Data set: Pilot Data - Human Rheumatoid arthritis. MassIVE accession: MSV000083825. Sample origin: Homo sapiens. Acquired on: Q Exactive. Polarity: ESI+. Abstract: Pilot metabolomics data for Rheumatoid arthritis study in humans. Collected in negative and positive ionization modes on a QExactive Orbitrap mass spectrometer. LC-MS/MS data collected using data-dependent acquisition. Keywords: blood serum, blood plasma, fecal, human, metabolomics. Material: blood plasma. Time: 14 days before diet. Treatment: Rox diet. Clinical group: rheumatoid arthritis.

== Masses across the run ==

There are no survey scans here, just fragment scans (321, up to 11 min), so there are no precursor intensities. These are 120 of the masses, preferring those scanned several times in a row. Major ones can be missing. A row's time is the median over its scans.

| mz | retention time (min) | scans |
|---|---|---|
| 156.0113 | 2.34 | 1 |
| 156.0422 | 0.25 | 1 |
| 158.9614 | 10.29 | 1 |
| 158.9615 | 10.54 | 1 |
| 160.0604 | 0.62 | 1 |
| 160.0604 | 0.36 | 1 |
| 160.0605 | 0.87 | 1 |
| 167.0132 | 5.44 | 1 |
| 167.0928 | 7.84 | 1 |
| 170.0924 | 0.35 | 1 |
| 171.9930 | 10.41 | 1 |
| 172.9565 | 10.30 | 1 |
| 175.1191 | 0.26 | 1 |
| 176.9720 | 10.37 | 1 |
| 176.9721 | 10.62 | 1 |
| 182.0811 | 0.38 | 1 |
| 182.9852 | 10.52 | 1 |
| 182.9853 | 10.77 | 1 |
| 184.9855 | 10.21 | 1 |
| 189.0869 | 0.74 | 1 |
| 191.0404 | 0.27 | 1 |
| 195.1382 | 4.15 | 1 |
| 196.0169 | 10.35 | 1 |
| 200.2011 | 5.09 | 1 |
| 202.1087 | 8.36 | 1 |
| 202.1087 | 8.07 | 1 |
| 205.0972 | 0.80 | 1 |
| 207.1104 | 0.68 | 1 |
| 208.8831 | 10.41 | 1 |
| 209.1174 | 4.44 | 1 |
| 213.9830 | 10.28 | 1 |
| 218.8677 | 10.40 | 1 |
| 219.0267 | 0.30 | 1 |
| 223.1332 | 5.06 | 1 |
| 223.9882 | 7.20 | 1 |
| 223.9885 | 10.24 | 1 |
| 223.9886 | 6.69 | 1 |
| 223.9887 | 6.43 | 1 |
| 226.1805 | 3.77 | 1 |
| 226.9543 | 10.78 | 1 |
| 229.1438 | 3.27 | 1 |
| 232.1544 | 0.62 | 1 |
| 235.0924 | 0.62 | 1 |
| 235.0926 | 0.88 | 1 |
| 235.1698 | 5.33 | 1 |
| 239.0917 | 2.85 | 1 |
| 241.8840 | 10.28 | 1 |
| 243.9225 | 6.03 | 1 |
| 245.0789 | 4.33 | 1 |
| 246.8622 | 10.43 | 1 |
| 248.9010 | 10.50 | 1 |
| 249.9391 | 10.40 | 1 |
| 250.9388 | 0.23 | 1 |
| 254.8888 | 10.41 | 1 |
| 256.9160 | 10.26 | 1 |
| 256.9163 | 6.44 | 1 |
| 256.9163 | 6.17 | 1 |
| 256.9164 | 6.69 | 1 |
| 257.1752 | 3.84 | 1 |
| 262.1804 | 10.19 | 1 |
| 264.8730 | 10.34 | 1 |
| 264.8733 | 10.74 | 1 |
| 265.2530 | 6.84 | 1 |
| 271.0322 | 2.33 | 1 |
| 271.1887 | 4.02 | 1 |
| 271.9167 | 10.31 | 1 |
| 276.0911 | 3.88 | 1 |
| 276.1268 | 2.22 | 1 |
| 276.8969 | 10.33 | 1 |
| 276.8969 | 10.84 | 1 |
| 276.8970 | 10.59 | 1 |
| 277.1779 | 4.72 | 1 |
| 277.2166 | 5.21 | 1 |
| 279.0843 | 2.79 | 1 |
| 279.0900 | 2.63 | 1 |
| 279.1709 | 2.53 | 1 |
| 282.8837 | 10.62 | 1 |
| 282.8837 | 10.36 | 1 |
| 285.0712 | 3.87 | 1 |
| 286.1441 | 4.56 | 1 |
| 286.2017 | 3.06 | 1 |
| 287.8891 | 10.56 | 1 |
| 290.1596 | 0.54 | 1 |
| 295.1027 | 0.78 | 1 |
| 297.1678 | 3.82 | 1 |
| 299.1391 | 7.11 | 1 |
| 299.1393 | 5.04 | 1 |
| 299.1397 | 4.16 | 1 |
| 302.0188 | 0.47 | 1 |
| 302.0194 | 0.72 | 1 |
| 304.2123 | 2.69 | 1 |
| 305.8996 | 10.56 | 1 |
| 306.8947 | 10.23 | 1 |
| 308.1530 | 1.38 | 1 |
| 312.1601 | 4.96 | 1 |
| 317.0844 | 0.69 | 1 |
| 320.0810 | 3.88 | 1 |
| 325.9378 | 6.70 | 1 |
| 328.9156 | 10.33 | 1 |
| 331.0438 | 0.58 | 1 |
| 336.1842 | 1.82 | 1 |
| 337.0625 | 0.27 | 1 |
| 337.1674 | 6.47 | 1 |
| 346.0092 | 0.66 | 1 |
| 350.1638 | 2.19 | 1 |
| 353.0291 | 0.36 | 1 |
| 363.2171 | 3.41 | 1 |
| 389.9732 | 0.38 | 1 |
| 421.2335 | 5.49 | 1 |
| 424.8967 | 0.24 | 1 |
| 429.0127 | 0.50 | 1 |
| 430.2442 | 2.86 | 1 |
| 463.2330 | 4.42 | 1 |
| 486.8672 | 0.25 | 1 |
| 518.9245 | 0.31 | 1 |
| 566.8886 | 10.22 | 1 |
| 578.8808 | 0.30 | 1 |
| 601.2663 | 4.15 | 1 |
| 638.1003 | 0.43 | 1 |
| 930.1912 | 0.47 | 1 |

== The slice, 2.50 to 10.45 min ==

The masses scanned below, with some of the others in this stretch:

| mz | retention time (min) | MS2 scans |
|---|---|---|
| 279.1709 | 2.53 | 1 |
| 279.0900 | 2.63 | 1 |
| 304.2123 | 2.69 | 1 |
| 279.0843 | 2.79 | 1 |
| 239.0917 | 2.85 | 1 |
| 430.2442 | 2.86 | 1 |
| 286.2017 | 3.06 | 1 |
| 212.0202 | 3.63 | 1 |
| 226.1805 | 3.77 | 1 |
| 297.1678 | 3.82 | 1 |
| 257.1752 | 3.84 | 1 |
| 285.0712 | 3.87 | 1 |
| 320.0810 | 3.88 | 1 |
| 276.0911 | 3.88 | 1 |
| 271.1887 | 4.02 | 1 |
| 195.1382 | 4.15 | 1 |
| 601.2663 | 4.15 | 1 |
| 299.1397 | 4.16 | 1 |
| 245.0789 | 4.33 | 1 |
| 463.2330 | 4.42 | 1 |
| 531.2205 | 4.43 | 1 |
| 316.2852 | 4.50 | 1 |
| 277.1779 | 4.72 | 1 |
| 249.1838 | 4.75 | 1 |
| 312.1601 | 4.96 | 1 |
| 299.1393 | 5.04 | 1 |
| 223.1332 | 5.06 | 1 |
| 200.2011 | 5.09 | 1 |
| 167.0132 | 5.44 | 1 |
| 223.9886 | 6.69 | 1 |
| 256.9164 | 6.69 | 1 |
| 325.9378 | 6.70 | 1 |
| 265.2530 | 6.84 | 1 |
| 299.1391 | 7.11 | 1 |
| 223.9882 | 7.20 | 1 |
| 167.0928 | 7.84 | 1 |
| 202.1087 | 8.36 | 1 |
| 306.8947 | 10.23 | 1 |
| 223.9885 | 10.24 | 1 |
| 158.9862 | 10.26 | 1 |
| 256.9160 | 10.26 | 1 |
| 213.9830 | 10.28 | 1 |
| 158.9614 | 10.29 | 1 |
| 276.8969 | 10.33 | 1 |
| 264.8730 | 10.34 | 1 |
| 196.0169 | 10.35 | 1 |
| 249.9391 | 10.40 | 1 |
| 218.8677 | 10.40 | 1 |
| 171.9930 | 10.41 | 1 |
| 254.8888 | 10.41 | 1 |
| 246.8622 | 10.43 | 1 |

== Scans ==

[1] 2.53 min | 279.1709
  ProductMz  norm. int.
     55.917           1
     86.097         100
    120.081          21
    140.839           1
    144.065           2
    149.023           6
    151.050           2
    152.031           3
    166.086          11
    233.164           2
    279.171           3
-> [M+H]+ of C15H22N2O3; a weak lead is H-Leu-Phe-OH, CC(C)CC(N)C(=O)NC(Cc1ccccc1)C(=O)O or something close to it.
Peak formulas, by exact mass:
279.171 C15H23N2O3+ (precursor)
166.086 C9H12NO2+ (C6H11NO lost)
149.023 C8H5O3+ (C7H18N2 lost)
120.081 C8H10N+ (C7H13NO3 lost)
86.097 C5H12N+ (C10H11NO3 lost)

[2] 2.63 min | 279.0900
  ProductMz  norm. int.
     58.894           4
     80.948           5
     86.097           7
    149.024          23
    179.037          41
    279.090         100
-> Tentative formulas, best first: C14H16ClN2O2+ 0.78. The first would be C14H15ClN2O2 as [M+H]+. Assuming C14H16ClN2O2+: assigned product ions: 179.037 C9H8ClN2+, 86.097 C5H12N+.

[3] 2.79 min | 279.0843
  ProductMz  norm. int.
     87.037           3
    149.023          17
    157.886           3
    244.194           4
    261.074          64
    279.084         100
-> Likely formula C12H16O6 ([M+Na]+, ion C12H16NaO6+).
Peak formulas, by exact mass:
279.084 C12H16NaO6+ (precursor)
261.074 C12H14NaO5+ (H2O lost)
149.023 C8H5O3+

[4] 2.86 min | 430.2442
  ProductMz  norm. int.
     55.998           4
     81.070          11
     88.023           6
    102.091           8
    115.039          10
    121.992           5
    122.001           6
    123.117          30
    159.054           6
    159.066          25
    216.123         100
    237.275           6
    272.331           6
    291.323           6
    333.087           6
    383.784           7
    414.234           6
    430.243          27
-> Likely COC(=O)CCC(=O)OCCN1C(C)(C)CC(OC(=O)CCC(=O)OC)CC1(C)C (C21H35NO8, [M+H]+).
Ranked candidates for C21H35NO8 [M+H]+:
COC(=O)CCC(=O)OCCN1C(C)(C)CC(OC(=O)CCC(=O)OC)CC1(C)C: 0.74
something else: 0.26
Peak formulas, by exact mass:
430.243 C21H36NO8+ (precursor)
216.123 C10H18NO4+
159.066 C7H11O4+ (piece *CCOC(=O)CCC(=O)OC)
123.117 C9H15+
115.039 C5H7O3+ (piece *C(=O)CCC(=O)OC)
102.091 C5H12NO+
81.070 C6H9+

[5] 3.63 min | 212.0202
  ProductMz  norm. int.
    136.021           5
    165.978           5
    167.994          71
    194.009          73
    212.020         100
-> Likely 2-(1,3-benzothiazol-2-ylsulfanyl)ethanol, OCCSc1nc2ccccc2s1 (C9H9NOS2, [M+H]+).
Ranked candidates for C9H9NOS2 [M+H]+:
2-(1,3-benzothiazol-2-ylsulfanyl)ethanol, OCCSc1nc2ccccc2s1: 0.79
something else: 0.21
Peak formulas, by exact mass:
212.020 C9H10NOS2+ (precursor)
194.009 C9H8NS2+ (H2O lost)
167.994 C7H6NS2+ (C2H4O lost)
165.978 C7H4NS2+ (C2H6O lost)
136.021 C7H6NS+ (piece *c1nc2ccccc2s1)

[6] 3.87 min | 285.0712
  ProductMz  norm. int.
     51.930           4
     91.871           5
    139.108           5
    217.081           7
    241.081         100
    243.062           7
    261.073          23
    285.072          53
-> Tentative formulas, best first: C14H18ClO2S+ 0.10. Losses from the precursor: CO2 to 241.081.

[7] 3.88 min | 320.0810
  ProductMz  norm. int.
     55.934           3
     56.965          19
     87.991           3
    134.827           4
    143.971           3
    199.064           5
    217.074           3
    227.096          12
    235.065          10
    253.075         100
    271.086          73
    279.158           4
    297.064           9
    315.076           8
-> Reads as metal adduct ion.

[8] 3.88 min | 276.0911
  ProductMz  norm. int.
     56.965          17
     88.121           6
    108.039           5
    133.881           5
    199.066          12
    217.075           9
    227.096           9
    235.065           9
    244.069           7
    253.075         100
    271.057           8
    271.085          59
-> Reads as metal adduct ion.

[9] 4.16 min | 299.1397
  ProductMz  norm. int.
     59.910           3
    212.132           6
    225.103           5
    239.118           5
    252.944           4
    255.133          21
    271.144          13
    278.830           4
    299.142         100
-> Losses from the precursor: CO to 271.144, C2H4O2 to 239.118.

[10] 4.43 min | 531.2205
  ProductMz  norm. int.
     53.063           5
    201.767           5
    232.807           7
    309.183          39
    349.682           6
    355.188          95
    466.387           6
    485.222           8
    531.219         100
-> Likely formula C26H36O10 ([M+Na]+, ion C26H36NaO10+).
Peak formulas, by exact mass:
531.219 C26H36NaO10+ (precursor)
355.188 C20H28NaO4+ (C6H8O6 lost)
309.183 C19H26NaO2+

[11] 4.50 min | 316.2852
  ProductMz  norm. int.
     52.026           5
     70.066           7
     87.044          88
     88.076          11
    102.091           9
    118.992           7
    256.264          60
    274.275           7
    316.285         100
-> [M+H]+ of C18H37NO3; a weak lead is 2-[dodecyl(2-hydroxyethyl)amino]ethyl acetate, CCCCCCCCCCCCN(CCO)CCOC(C)=O or something close to it.
Peak formulas, by exact mass:
316.285 C18H38NO3+ (precursor)
274.275 C16H36NO2+ (C2H2O lost)
256.264 C16H34NO+ (C2H4O2 lost)
102.091 C5H12NO+
88.076 C4H10NO+
87.044 C4H7O2+
70.066 C4H8N+

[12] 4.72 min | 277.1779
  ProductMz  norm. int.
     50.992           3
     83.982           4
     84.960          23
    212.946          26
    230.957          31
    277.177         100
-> Reads as inorganic or metal-containing ion.

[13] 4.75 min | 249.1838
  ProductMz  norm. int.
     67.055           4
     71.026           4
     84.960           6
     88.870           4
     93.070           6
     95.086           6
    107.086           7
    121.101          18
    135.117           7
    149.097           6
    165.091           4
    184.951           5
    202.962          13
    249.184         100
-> Fragments with one fitting formula: 149.097 C10H13O+, 135.117 C10H15+, 121.101 C9H13+, 107.086 C8H11+, 95.086 C7H11+, 93.070 C7H9+, 67.055 C5H7+.

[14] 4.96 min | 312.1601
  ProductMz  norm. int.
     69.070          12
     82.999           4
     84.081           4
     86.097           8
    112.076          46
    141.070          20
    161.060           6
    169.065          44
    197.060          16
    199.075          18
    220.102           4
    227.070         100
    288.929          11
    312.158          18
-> Likely Piperettine, O=C(C=CC=CC=Cc1ccc2c(c1)OCO2)N1CCCCC1 (C19H21NO3, [M+H]+).
Ranked candidates for C19H21NO3 [M+H]+:
Piperettine, O=C(C=CC=CC=Cc1ccc2c(c1)OCO2)N1CCCCC1: 0.71
something else: 0.29
Peak formulas, by exact mass:
312.158 C19H22NO3+ (precursor)
227.070 C14H11O3+ (piece *C(=O)C=CC=CC=Cc1ccc2c(c1)OCO2)
199.075 C13H11O2+ (piece *C=CC=CC=Cc1ccc2c(c1)OCO2)
197.060 C13H9O2+ (C6H13NO lost)
169.065 C12H9O+ (C7H13NO2 lost)
161.060 C10H9O2+ (C9H13NO lost)
141.070 C11H9+ (C8H13NO3 lost)
112.076 C6H10NO+ (piece *C(=O)N1CCCCC1)
86.097 C5H12N+ (piece *N1CCCCC1)
84.081 C5H10N+ tetrahydropyridinium (piperidine type)
69.070 C5H9+

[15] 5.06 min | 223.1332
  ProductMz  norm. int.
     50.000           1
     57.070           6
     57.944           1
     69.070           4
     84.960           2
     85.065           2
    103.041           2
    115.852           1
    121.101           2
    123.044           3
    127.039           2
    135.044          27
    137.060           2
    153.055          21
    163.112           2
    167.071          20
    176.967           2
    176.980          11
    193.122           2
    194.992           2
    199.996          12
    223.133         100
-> Ion formula probably C13H19O3+.
Peak formulas, by exact mass:
223.133 C13H19O3+ (precursor)
193.122 C12H17O2+ (CH2O lost)
167.071 C9H11O3+ (C4H8 lost)
163.112 C11H15O+ (C2H4O2 lost)
153.055 C8H9O3+ (C5H10 lost)
137.060 C8H9O2+ (C5H10O lost)
135.044 C8H7O2+ (C5H12O lost)
127.039 C6H7O3+ (C7H12 lost)
123.044 C7H7O2+ (C6H12O lost)
121.101 C9H13+ (C4H6O3 lost)
85.065 C5H9O+ (C8H10O2 lost)
69.070 C5H9+ (C8H10O3 lost)
57.070 C4H9+ (C9H10O3 lost)

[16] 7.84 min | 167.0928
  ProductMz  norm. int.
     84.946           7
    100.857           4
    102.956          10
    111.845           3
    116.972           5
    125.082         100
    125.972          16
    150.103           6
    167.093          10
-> Ion formula probably C7H11N4O+.
Ranked candidates for C7H10N4O [M+H]+:
CC(=O)Nc1nnc(C)c(C)n1 (in silico): 0.13
something else: 0.87
Peak formulas, by exact mass:
167.093 C7H11N4O+ (precursor)
125.082 C5H9N4+ (C2H2O lost)

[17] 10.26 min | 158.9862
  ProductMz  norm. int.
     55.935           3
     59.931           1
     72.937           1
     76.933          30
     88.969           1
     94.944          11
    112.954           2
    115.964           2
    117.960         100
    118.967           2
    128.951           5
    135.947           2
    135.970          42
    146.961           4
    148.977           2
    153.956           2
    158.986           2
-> Reads as inorganic or metal-containing ion.

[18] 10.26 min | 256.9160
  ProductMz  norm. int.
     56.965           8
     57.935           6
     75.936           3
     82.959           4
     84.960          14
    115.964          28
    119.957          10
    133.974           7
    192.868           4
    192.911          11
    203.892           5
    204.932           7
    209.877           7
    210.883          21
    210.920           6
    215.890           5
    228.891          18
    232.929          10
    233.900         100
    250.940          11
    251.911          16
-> Reads as inorganic or metal-containing ion.

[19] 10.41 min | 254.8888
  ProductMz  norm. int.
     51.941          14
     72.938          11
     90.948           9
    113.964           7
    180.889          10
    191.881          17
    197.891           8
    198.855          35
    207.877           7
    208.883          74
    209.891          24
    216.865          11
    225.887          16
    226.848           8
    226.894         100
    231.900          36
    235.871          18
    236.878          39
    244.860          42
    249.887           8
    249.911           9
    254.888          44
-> Reads as inorganic or metal-containing ion.

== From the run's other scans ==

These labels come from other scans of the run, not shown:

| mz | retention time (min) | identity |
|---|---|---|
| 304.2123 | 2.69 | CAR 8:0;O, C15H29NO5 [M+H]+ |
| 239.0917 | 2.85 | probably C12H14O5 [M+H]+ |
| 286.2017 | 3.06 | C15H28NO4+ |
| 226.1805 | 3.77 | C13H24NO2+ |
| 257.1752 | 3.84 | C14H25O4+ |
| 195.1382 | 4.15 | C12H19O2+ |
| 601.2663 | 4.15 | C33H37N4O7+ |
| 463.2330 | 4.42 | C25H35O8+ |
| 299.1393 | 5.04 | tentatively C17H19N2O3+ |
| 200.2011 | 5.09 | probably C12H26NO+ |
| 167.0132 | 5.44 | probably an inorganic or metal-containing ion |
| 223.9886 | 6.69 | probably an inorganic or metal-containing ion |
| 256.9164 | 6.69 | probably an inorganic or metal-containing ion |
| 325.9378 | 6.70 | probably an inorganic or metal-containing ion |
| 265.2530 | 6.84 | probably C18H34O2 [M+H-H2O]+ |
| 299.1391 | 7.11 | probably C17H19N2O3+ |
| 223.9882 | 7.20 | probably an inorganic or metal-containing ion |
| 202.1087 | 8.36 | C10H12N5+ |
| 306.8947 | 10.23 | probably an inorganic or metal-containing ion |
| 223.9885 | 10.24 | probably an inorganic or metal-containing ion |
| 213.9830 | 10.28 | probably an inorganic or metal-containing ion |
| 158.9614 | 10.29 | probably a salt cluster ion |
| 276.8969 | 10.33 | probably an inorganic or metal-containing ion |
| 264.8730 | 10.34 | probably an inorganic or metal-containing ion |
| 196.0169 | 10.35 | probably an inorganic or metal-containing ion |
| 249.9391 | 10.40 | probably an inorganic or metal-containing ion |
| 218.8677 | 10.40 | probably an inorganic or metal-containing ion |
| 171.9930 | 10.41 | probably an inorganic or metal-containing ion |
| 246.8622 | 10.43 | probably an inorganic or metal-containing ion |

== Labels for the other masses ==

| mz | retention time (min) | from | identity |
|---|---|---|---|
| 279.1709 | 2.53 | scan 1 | tentatively H-Leu-Phe-OH or an isomer, C15H22N2O3 [M+H]+ |
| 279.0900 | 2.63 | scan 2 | unknown |
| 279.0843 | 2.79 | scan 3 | probably C12H16O6 [M+Na]+ |
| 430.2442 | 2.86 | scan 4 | likely COC(=O)CCC(=O)OCCN1C(C)(C)CC(OC(=O)CCC(=O)OC)CC1(C)C, C21H35NO8 [M+H]+, usually a lab contaminant |
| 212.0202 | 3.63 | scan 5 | likely 2-(1,3-benzothiazol-2-ylsulfanyl)ethanol, C9H9NOS2 [M+H]+, usually a lab contaminant |
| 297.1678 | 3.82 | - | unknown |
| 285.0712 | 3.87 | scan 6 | unknown |
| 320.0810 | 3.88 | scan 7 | probably a metal adduct ion |
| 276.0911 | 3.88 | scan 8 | probably a metal adduct ion |
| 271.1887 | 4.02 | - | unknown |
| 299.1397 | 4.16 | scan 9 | unknown |
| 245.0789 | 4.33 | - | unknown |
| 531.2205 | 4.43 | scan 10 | probably C26H36O10 [M+Na]+ |
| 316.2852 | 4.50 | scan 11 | tentatively 2-[dodecyl(2-hydroxyethyl)amino]ethyl acetate or an isomer, C18H37NO3 [M+H]+, usually a lab contaminant |
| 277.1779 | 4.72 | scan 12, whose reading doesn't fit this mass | unknown |
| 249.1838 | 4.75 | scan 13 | unknown |
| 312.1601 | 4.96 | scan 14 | likely Piperettine, C19H21NO3 [M+H]+ |
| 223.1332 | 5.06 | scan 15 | tentatively C13H19O3+ |
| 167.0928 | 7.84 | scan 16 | tentatively C7H11N4O+ |
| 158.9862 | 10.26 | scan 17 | probably an inorganic or metal-containing ion |
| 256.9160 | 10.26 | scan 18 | probably an inorganic or metal-containing ion |
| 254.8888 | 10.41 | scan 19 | probably an inorganic or metal-containing ion |